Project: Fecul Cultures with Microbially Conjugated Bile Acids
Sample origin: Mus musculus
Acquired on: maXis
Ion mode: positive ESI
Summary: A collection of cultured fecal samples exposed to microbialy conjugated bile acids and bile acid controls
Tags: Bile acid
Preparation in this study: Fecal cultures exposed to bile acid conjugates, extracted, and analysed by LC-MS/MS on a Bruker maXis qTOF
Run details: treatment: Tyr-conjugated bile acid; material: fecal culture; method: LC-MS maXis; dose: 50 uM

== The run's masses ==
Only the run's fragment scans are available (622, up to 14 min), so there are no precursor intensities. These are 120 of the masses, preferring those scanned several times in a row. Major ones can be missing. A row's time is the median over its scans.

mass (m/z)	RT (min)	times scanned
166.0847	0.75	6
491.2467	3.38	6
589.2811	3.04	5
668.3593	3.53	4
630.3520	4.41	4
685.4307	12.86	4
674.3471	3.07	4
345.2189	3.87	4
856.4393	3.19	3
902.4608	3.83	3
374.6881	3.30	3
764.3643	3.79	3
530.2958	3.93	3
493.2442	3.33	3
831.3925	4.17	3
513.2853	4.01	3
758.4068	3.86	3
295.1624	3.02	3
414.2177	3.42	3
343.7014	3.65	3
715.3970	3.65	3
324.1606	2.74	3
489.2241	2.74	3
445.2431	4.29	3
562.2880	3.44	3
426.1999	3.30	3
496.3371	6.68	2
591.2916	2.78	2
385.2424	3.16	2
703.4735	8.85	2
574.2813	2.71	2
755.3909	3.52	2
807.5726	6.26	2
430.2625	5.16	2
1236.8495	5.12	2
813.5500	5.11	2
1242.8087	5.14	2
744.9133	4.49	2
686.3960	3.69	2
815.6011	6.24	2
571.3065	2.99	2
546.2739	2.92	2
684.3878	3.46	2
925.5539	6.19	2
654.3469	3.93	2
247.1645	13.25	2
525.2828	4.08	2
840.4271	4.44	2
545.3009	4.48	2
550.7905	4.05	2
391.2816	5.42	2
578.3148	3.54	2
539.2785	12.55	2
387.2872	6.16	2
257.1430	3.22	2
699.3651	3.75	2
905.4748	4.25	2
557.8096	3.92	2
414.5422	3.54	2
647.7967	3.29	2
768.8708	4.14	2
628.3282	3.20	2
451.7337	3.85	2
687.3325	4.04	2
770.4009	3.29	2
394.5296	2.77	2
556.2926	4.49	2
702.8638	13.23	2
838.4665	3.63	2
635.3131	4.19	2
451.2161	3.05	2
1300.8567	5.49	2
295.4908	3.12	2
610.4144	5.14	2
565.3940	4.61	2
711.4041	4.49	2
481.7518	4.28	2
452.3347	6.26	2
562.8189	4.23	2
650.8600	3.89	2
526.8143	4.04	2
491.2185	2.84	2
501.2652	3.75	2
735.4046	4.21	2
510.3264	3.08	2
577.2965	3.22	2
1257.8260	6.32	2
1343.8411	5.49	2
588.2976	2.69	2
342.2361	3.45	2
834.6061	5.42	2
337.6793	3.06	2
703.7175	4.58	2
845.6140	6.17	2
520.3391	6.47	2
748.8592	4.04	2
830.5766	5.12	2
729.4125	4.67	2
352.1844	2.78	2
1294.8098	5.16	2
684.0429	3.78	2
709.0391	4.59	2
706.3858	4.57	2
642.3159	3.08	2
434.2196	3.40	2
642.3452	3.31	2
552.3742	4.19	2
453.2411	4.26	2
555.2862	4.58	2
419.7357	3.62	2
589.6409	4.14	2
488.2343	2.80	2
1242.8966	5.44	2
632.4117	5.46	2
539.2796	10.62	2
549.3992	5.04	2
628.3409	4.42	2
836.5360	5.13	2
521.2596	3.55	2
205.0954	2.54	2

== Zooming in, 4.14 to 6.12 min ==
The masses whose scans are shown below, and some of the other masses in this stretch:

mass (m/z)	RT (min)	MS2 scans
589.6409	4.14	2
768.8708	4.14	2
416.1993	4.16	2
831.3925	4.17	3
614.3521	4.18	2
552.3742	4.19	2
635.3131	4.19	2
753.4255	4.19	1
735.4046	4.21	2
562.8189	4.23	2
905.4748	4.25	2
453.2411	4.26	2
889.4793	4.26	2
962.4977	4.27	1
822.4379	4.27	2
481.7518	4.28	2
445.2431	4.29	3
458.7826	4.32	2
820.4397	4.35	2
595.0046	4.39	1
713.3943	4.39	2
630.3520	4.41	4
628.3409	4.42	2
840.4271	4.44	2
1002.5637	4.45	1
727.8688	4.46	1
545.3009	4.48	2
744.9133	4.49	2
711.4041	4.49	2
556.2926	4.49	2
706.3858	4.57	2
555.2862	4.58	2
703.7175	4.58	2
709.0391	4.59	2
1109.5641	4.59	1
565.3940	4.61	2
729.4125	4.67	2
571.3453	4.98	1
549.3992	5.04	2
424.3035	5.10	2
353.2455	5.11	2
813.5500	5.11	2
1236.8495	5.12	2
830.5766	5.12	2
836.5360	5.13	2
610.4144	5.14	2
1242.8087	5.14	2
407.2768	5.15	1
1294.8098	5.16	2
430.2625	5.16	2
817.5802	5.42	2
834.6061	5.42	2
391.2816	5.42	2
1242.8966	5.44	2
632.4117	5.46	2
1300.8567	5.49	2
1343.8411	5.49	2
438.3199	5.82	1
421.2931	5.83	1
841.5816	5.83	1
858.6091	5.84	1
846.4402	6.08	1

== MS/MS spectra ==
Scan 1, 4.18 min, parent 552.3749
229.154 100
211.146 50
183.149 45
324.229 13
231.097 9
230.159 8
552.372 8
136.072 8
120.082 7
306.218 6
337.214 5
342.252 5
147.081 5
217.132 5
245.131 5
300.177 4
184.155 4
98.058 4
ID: Ion C28H50N5O6+, likely [M+H]+ of C28H49N5O6; structure open. Estimated probability 0.88.
Candidates for C28H49N5O6 [M+H]+, with the chance of each:
- 16% CCC(C)C(N)C(=O)N1CCCC1C(=O)NC(C(=O)N1CCCC1C(=O)NC(C(=O)O)C(C)CC)C(C)CC (in silico)
- 5% CC(C)CC(N)C(=O)N1CCCC1C(=O)NC(CC(C)C)C(=O)N1CCCC1C(=O)NC(CC(C)C)C(=O)O
- 79% other

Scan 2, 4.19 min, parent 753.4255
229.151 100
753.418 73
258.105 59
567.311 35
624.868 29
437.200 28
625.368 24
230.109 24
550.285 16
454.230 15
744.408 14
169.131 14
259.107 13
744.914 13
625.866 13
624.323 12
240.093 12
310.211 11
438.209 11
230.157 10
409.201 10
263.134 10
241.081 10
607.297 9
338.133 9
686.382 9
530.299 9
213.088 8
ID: Formula: undetermined. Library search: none.

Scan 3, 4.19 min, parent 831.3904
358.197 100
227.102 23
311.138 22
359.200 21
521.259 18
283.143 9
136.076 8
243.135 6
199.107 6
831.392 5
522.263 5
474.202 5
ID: Tentatively CC(C)CC(NC(=O)C(CCC(=O)O)NC(=O)C1CCCN1C(=O)C(Cc1ccc(O)cc1)NC(=O)C(Cc1ccccc1)NC(=O)C(N)Cc1ccc(O)cc1)C(=O)O or a related isomer (C43H54N6O11, [M+H]+). Estimated probability 0.52. Class: Polypeptides.
Candidates for C43H54N6O11 [M+H]+, with the chance of each:
- 38% CC(C)CC(NC(=O)C(CCC(=O)O)NC(=O)C1CCCN1C(=O)C(Cc1ccc(O)cc1)NC(=O)C(Cc1ccccc1)NC(=O)C(N)Cc1ccc(O)cc1)C(=O)O
- 62% other

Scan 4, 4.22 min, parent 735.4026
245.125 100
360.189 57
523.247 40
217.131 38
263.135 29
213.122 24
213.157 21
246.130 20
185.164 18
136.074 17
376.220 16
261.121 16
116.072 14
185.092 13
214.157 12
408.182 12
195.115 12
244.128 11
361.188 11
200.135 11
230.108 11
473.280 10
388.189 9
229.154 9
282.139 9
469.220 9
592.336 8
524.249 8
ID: Tentatively CC(C)CC(N)C(=O)NC(C(=O)NC(Cc1ccc(O)cc1)C(=O)N1CCCC1C(=O)NC(Cc1ccccc1)C(=O)N1CCCC1C(=O)O)C(C)C or a related isomer (C39H54N6O8, [M+H]+). Estimated probability 0.52. Class: Polypeptides.
Candidates for C39H54N6O8 [M+H]+, with the chance of each:
- 38% CC(C)CC(N)C(=O)NC(C(=O)NC(Cc1ccc(O)cc1)C(=O)N1CCCC1C(=O)NC(Cc1ccccc1)C(=O)N1CCCC1C(=O)O)C(C)C
- 3% CCC(C)C(NC(=O)C(N)C(C)C)C(=O)NC(Cc1ccc(O)cc1)C(=O)N1CCCC1C(=O)NC(Cc1ccccc1)C(=O)N1CCCC1C(=O)O (in silico)
- 59% other

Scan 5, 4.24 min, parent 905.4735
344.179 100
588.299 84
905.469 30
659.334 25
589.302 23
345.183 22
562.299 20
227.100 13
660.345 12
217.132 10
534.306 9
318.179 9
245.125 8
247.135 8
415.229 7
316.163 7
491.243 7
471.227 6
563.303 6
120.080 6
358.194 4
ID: Tentatively CC(NC(=O)C(NC(=O)C(N)Cc1ccccc1)C(C)C)C(=O)N1CCCC1C(=O)NC(Cc1ccccc1)C(=O)N1CCCC1C(=O)NC(CCC(=O)O)C(=O)NC(C(=O)O)C(C)C or a related isomer (C46H64N8O11, [M+H]+). Estimated probability 0.65. Class: Carboxylic acids and derivatives.

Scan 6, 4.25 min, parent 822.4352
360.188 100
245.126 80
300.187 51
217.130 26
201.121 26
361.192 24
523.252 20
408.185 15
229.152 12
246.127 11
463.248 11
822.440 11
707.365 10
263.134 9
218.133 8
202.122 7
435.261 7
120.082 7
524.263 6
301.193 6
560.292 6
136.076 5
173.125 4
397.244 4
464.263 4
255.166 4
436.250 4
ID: Ion C42H60N7O10+, likely [M+H]+ of C42H59N7O10; structure open. Estimated probability 0.88. Class: Carboxylic acids and derivatives.
Candidates for C42H59N7O10 [M+H]+, with the chance of each:
- 11% CC(C)CC(NC(=O)C(N)CO)C(=O)NC(C(=O)NC(Cc1ccc(O)cc1)C(=O)N1CCCC1C(=O)NC(Cc1ccccc1)C(=O)N1CCCC1C(=O)O)C(C)C (in silico)
- 4% CCC(C)C(NC(=O)C(N)CO)C(=O)NC(C(=O)NC(Cc1ccc(O)cc1)C(=O)N1CCCC1C(=O)NC(Cc1ccccc1)C(=O)N1CCCC1C(=O)O)C(C)C (in silico)
- 85% other

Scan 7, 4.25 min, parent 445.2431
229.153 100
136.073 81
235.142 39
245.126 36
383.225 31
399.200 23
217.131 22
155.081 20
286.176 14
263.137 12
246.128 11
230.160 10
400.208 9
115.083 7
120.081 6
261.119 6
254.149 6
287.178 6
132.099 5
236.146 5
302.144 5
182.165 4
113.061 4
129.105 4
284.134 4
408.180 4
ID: Neutral losses: C2H6O to 399.200. Tentative formulas, best first: C23H33N4O5+, score 0.10. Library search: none.

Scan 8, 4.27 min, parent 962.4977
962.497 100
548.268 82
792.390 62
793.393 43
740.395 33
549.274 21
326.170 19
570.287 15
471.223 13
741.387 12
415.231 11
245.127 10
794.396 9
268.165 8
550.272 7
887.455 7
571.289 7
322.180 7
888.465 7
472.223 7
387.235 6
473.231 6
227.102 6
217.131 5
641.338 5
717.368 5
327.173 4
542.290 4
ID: Peaks explained: 245.127 C14H17N2O2+, 217.131 C13H17N2O+. Ion C48H68N9O12+, likely [M+H]+ of C48H67N9O12; structure open. Estimated probability 0.84.
Candidates for C48H67N9O12 [M+H]+, with the chance of each:
- 14% CC(NC(=O)C(N)C(C)C)C(=O)N1CCCC1C(=O)NC(Cc1ccccc1)C(=O)N1CCCC1C(=O)NC(CCC(=O)O)C(=O)NC(C(=O)NC(Cc1ccccc1)C(=O)NCC(=O)O)C(C)C (in silico)
- 86% other

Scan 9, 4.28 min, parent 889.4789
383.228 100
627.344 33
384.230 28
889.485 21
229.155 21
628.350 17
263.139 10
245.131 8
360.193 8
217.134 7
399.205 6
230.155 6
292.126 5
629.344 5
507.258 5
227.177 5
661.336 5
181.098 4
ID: Tentatively CCC(C)C(NC(=O)C1CCCN1C(=O)CNC(=O)C1CCCN1C(=O)C(Cc1ccccc1)NC(=O)C1CCCN1C(=O)C(Cc1ccc(O)cc1)NC(=O)C(N)C(C)C)C(=O)O or a related isomer (C46H64N8O10, [M+H]+). Estimated probability 0.51. Class: Carboxylic acids and derivatives.
Candidates for C46H64N8O10 [M+H]+, with the chance of each:
- 38% CCC(C)C(NC(=O)C1CCCN1C(=O)CNC(=O)C1CCCN1C(=O)C(Cc1ccccc1)NC(=O)C1CCCN1C(=O)C(Cc1ccc(O)cc1)NC(=O)C(N)C(C)C)C(=O)O
- 62% other

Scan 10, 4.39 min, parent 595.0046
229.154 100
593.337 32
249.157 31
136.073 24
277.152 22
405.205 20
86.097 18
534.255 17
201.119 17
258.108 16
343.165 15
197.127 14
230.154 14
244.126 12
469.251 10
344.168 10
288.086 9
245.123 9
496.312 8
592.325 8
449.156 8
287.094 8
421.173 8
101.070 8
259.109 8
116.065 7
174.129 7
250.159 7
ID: Low-mass fragments fit 101.070 C4H9N2O+, 86.097 C5H12N+. Formula: undetermined. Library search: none.

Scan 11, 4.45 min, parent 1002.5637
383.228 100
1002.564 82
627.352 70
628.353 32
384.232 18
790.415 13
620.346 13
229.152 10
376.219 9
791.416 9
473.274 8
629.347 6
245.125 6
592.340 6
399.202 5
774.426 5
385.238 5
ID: Ion C52H76N9O11+, likely [M+H]+ of C52H75N9O11; structure open. Estimated probability 0.87.

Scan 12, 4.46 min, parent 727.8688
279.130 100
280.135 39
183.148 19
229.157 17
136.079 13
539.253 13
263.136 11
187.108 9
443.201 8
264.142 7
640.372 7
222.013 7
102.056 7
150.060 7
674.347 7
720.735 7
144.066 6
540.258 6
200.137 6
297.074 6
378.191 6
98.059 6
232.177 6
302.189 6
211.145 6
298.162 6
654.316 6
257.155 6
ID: Low-mass fragments fit 102.056 C4H8NO2+. Formula: undetermined. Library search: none.

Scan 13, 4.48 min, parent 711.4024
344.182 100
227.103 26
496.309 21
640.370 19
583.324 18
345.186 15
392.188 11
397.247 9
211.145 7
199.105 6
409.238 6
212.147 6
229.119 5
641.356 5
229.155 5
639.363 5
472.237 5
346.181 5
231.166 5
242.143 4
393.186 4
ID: Formula: undetermined. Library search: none.

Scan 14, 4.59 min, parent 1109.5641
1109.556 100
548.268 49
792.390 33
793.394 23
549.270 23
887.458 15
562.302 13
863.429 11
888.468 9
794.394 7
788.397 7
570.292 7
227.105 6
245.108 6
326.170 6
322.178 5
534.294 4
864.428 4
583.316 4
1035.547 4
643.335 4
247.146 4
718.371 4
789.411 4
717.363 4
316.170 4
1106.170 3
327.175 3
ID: Assigned ions: 247.146 C19H19+, 227.105 C15H15O2+. Best ion formula, uncertain: C57H77N10O13+. Estimated probability 0.69.
Candidates for C57H76N10O13 [M+H]+, with the chance of each:
- 14% CC(NC(=O)C(NC(=O)C(N)Cc1ccccc1)C(C)C)C(=O)N1CCCC1C(=O)NC(Cc1ccccc1)C(=O)N1CCCC1C(=O)NC(CCC(=O)O)C(=O)NC(C(=O)NC(Cc1ccccc1)C(=O)NCC(=O)O)C(C)C
- 86% other

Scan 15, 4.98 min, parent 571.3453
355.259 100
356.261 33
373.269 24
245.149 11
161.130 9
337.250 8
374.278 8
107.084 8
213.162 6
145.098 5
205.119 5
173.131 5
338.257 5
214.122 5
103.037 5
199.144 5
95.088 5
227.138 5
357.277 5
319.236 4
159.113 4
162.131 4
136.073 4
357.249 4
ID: Ion C30H51O10+, likely [M+H]+ of C30H50O10; structure open. Much of the strong signal is not assigned to this ion.

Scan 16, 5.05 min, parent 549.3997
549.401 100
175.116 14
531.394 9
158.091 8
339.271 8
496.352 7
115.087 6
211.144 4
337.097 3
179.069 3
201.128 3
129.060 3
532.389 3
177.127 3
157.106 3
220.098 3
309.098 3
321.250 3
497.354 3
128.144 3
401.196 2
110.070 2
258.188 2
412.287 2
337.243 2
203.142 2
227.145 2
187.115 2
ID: [M+H]+ of C30H52N4O5; probably Arg-UDCA, CC(CCC(=O)NC(CCCNC(=N)N)C(=O)O)C1CCC2C3C(O)CC4CC(O)CCC4(C)C3CCC12C or a near isomer. Estimated probability 0.84. Class: Steroids and steroid derivatives.
Candidates for C30H52N4O5 [M+H]+, with the chance of each:
- 20% Arg-UDCA, CC(CCC(=O)NC(CCCNC(=N)N)C(=O)O)C1CCC2C3C(O)CC4CC(O)CCC4(C)C3CCC12C
- 9% Arg-DCA, CC(CCC(=O)NC(CCCNC(=N)N)C(=O)O)C1CCC2C3CCC4CC(O)CCC4(C)C3CC(O)C12C
- 71% other

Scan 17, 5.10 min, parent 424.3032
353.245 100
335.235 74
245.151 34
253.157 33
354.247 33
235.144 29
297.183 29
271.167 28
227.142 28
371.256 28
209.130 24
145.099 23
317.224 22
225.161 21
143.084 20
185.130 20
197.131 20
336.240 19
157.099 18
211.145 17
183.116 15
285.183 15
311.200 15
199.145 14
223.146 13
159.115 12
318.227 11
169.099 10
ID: Fragments: 371.256 C24H35O3+, 353.245 C24H33O2+, 335.235 C24H31O+, 227.142 C16H19O+, 209.130 C16H17+, 145.099 C11H13+. Tentatively 7-Ketodeoxycholic acid, CC(CCC(=O)O)C1CCC2C3C(=O)CC4CC(O)CCC4(C)C3CC(O)C12C (C24H38O5, [M+NH4]+). Estimated probability 0.64. Class: Steroids and steroid derivatives.
Candidates for C24H38O5 [M+NH4]+, with the chance of each:
- 64% 7-Ketodeoxycholic acid, CC(CCC(=O)O)C1CCC2C3C(=O)CC4CC(O)CCC4(C)C3CC(O)C12C
- 36% other

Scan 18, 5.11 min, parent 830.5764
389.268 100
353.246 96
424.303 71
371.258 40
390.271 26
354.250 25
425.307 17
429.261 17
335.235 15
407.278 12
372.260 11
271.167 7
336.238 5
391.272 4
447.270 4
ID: Appears at about the same time as scan 17, and together they fit one molecule, C24H38O5, as [M+NH4]+ there and [2M+NH4]+ here. From this scan alone: Tentatively 3-alpha-7-beta-12-keto, CC(CCC(=O)O)C1CCC2C3C(O)CC4CC(O)CCC4(C)C3CC(=O)C12C (C24H38O5, [2M+NH4]+). This ion alone may not settle the call. Estimated probability 0.64.

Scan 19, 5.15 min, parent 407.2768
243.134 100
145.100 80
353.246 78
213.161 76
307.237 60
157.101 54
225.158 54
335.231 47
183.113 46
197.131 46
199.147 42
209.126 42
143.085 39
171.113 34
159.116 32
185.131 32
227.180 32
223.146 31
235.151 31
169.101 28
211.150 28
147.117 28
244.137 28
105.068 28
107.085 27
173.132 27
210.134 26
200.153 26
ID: Comes out with scan 17, and together they fit one molecule, C24H38O5, as [M+NH4]+ there and [M+H]+ here. Without that clue: Assigned ions: 353.246 C24H33O2+, 307.237 C23H31+, 213.161 C16H21+, 197.131 C15H17+, 157.101 C12H13+, 145.100 C11H13+. Tentative: 3-alpha-7-beta-12-keto (C24H38O5, [M+H]+), CC(CCC(=O)O)C1CCC2C3C(O)CC4CC(O)CCC4(C)C3CC(=O)C12C, or a close isomer. Belongs to Lipids and lipid-like molecules > Steroids and steroid derivatives.

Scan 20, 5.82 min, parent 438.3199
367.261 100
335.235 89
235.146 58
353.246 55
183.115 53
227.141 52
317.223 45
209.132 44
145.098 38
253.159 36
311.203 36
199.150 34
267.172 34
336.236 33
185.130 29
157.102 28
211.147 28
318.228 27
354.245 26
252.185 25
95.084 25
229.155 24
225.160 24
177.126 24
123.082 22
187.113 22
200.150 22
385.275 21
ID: Best ion formula, uncertain: C25H44NO5+. This scan alone may not settle the call. Estimated probability 0.76.

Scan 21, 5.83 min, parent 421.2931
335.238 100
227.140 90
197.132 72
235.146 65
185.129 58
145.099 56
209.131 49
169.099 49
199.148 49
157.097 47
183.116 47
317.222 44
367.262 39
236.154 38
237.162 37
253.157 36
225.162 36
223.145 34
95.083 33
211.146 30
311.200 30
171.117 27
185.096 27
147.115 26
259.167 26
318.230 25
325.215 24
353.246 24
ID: Neutral losses: 3 H2O to 367.262. Best ion formula, uncertain: C25H41O5+. Estimated probability 0.77. Class: Steroids and steroid derivatives.
Candidates for C25H40O5 [M+H]+, with the chance of each:
- 53% COC(=O)CCC(C)C1CCC2C3C(=O)CC4CC(O)CCC4(C)C3CC(O)C12C
- 47% other

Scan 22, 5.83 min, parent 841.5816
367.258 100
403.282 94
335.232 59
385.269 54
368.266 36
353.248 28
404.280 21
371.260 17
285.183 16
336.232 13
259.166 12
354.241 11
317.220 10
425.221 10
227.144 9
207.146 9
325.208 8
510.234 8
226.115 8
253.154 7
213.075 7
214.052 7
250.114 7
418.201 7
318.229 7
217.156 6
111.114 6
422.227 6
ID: Best ion formula, uncertain: C50H81O10+. This scan alone may not settle the call. Estimated probability 0.77.

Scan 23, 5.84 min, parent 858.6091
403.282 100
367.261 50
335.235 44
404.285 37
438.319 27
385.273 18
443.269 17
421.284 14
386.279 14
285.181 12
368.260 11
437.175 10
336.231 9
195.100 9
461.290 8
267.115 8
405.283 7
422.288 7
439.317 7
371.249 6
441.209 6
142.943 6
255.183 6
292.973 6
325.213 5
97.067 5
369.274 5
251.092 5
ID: Best ion formula, uncertain: C50H84NO10+. This ion alone may not settle the call. Estimated probability 0.65.

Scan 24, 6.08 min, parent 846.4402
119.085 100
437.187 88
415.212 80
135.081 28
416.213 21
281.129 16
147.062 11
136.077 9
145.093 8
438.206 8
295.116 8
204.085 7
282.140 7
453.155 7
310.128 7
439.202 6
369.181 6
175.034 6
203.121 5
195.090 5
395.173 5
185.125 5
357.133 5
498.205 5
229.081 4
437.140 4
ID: Best ion formula, uncertain: C48H64NO12+. This ion alone may not settle the call. Estimated probability 0.67.

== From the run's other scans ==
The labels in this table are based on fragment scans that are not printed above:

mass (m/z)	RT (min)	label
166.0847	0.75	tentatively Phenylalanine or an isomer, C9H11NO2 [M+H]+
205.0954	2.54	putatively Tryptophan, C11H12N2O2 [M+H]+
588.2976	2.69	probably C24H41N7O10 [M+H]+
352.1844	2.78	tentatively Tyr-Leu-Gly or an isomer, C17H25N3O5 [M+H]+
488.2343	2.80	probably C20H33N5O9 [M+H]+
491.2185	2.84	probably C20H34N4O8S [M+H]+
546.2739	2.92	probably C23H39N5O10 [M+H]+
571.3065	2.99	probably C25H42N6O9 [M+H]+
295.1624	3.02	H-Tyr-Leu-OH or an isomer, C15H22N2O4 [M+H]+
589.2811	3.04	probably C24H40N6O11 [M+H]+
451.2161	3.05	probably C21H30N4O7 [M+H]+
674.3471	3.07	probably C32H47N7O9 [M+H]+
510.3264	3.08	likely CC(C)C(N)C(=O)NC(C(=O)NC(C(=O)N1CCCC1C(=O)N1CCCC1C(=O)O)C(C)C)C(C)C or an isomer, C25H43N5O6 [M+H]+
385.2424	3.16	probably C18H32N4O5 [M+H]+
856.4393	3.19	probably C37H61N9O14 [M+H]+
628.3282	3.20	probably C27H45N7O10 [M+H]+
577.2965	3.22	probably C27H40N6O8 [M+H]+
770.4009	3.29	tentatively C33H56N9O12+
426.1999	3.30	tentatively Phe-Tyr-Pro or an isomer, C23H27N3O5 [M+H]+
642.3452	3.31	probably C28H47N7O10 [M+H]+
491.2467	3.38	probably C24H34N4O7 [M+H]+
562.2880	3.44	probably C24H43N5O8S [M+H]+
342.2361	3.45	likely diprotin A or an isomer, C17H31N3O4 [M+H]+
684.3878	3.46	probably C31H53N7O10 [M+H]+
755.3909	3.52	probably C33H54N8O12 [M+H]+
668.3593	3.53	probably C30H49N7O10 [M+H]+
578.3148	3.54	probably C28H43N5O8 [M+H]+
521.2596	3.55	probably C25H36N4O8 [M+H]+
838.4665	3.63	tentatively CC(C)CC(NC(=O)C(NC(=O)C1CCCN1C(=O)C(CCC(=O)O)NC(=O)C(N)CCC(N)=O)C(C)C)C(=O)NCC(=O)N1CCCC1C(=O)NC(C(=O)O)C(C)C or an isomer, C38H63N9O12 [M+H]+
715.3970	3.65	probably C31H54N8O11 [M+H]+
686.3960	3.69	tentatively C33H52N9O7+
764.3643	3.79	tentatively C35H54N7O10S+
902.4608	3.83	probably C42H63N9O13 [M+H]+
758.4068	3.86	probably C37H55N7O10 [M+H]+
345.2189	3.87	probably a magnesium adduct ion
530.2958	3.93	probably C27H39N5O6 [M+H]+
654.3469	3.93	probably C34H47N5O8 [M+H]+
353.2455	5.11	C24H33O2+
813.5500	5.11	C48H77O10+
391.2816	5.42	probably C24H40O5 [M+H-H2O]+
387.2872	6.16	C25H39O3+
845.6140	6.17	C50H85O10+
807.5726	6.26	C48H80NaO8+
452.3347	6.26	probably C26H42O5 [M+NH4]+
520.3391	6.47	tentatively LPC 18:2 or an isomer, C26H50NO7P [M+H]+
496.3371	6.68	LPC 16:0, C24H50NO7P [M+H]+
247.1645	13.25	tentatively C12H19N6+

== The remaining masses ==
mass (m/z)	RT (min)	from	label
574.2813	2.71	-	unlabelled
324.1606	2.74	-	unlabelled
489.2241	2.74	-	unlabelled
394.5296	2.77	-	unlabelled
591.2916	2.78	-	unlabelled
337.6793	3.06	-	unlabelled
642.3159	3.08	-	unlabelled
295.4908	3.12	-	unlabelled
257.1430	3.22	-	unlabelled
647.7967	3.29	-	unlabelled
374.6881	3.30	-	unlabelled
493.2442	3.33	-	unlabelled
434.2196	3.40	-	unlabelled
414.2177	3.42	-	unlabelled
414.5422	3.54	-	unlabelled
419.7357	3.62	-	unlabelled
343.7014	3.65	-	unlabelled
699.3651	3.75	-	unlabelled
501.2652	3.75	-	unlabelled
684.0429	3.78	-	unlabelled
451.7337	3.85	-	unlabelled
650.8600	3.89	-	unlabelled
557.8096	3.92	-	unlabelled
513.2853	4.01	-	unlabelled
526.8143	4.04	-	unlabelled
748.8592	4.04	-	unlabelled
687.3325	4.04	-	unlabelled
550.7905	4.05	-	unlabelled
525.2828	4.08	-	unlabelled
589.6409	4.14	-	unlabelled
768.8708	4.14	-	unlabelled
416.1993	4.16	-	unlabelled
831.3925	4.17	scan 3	tentatively CC(C)CC(NC(=O)C(CCC(=O)O)NC(=O)C1CCCN1C(=O)C(Cc1ccc(O)cc1)NC(=O)C(Cc1ccccc1)NC(=O)C(N)Cc1ccc(O)cc1)C(=O)O or an isomer, C43H54N6O11 [M+H]+
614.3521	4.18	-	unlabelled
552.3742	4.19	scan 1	probably C28H49N5O6 [M+H]+
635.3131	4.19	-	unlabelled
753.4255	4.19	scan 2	unlabelled
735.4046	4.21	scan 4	tentatively CC(C)CC(N)C(=O)NC(C(=O)NC(Cc1ccc(O)cc1)C(=O)N1CCCC1C(=O)NC(Cc1ccccc1)C(=O)N1CCCC1C(=O)O)C(C)C or an isomer, C39H54N6O8 [M+H]+
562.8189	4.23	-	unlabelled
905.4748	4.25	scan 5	tentatively CC(NC(=O)C(NC(=O)C(N)Cc1ccccc1)C(C)C)C(=O)N1CCCC1C(=O)NC(Cc1ccccc1)C(=O)N1CCCC1C(=O)NC(CCC(=O)O)C(=O)NC(C(=O)O)C(C)C or an isomer, C46H64N8O11 [M+H]+
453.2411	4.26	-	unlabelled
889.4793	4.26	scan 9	tentatively CCC(C)C(NC(=O)C1CCCN1C(=O)CNC(=O)C1CCCN1C(=O)C(Cc1ccccc1)NC(=O)C1CCCN1C(=O)C(Cc1ccc(O)cc1)NC(=O)C(N)C(C)C)C(=O)O or an isomer, C46H64N8O10 [M+H]+
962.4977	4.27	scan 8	probably C48H67N9O12 [M+H]+
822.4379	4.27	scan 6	probably C42H59N7O10 [M+H]+
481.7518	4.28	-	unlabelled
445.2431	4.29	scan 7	unlabelled
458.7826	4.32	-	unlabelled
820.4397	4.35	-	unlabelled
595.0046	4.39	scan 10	unlabelled
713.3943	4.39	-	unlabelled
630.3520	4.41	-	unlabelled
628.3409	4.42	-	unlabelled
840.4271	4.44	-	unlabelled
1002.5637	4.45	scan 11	probably C52H75N9O11 [M+H]+
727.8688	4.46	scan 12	unlabelled
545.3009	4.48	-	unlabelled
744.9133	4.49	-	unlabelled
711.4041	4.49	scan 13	unlabelled
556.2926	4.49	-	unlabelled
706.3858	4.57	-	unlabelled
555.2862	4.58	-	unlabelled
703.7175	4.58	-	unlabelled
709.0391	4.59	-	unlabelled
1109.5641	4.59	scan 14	tentatively C57H77N10O13+
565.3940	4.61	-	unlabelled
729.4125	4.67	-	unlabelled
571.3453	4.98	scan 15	probably C30H50O10 [M+H]+ (the spectrum may be mixed)
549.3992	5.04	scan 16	likely Arg-UDCA or an isomer, C30H52N4O5 [M+H]+
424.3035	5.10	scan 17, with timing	tentatively 7-Ketodeoxycholic acid, C24H38O5 [M+NH4]+, though it may just be [M+NH4]+ of the molecule that gives 407.2768 (tentatively 3-alpha-7-beta-12-keto or an isomer)
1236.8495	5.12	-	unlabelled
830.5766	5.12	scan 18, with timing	probably [2M+NH4]+ of the molecule that gives 407.2768 (tentatively 3-alpha-7-beta-12-keto or an isomer)
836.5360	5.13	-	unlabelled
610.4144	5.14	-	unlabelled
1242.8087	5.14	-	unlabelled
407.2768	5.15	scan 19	tentatively 3-alpha-7-beta-12-keto or an isomer, C24H38O5 [M+H]+
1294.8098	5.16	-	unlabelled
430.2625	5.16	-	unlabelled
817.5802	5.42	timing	probably [2M+H]+ of the molecule that gives 391.2816 (C24H40O5)
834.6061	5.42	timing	probably [2M+NH4]+ of the molecule that gives 391.2816 (C24H40O5)
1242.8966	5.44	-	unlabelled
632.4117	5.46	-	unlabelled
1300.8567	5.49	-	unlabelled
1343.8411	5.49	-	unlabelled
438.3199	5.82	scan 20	tentatively C25H44NO5+
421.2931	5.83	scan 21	tentatively C25H41O5+
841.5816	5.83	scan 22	tentatively C50H81O10+
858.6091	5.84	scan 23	tentatively C50H84NO10+
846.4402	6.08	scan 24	tentatively C48H64NO12+
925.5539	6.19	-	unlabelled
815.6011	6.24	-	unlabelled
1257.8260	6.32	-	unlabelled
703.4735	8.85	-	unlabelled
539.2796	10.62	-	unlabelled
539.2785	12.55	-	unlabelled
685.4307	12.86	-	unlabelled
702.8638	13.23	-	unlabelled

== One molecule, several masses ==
- At 5.15 min, 2 masses probably come from one molecule, tentatively 3-alpha-7-beta-12-keto or an isomer (C24H38O5): 407.2768 [M+H]+ and 830.5766 [2M+NH4]+.
- At 5.42 min, 3 masses probably come from one molecule, C24H40O5: 391.2816 [M+H-H2O]+, 817.5802 [2M+H]+ and 834.6061 [2M+NH4]+.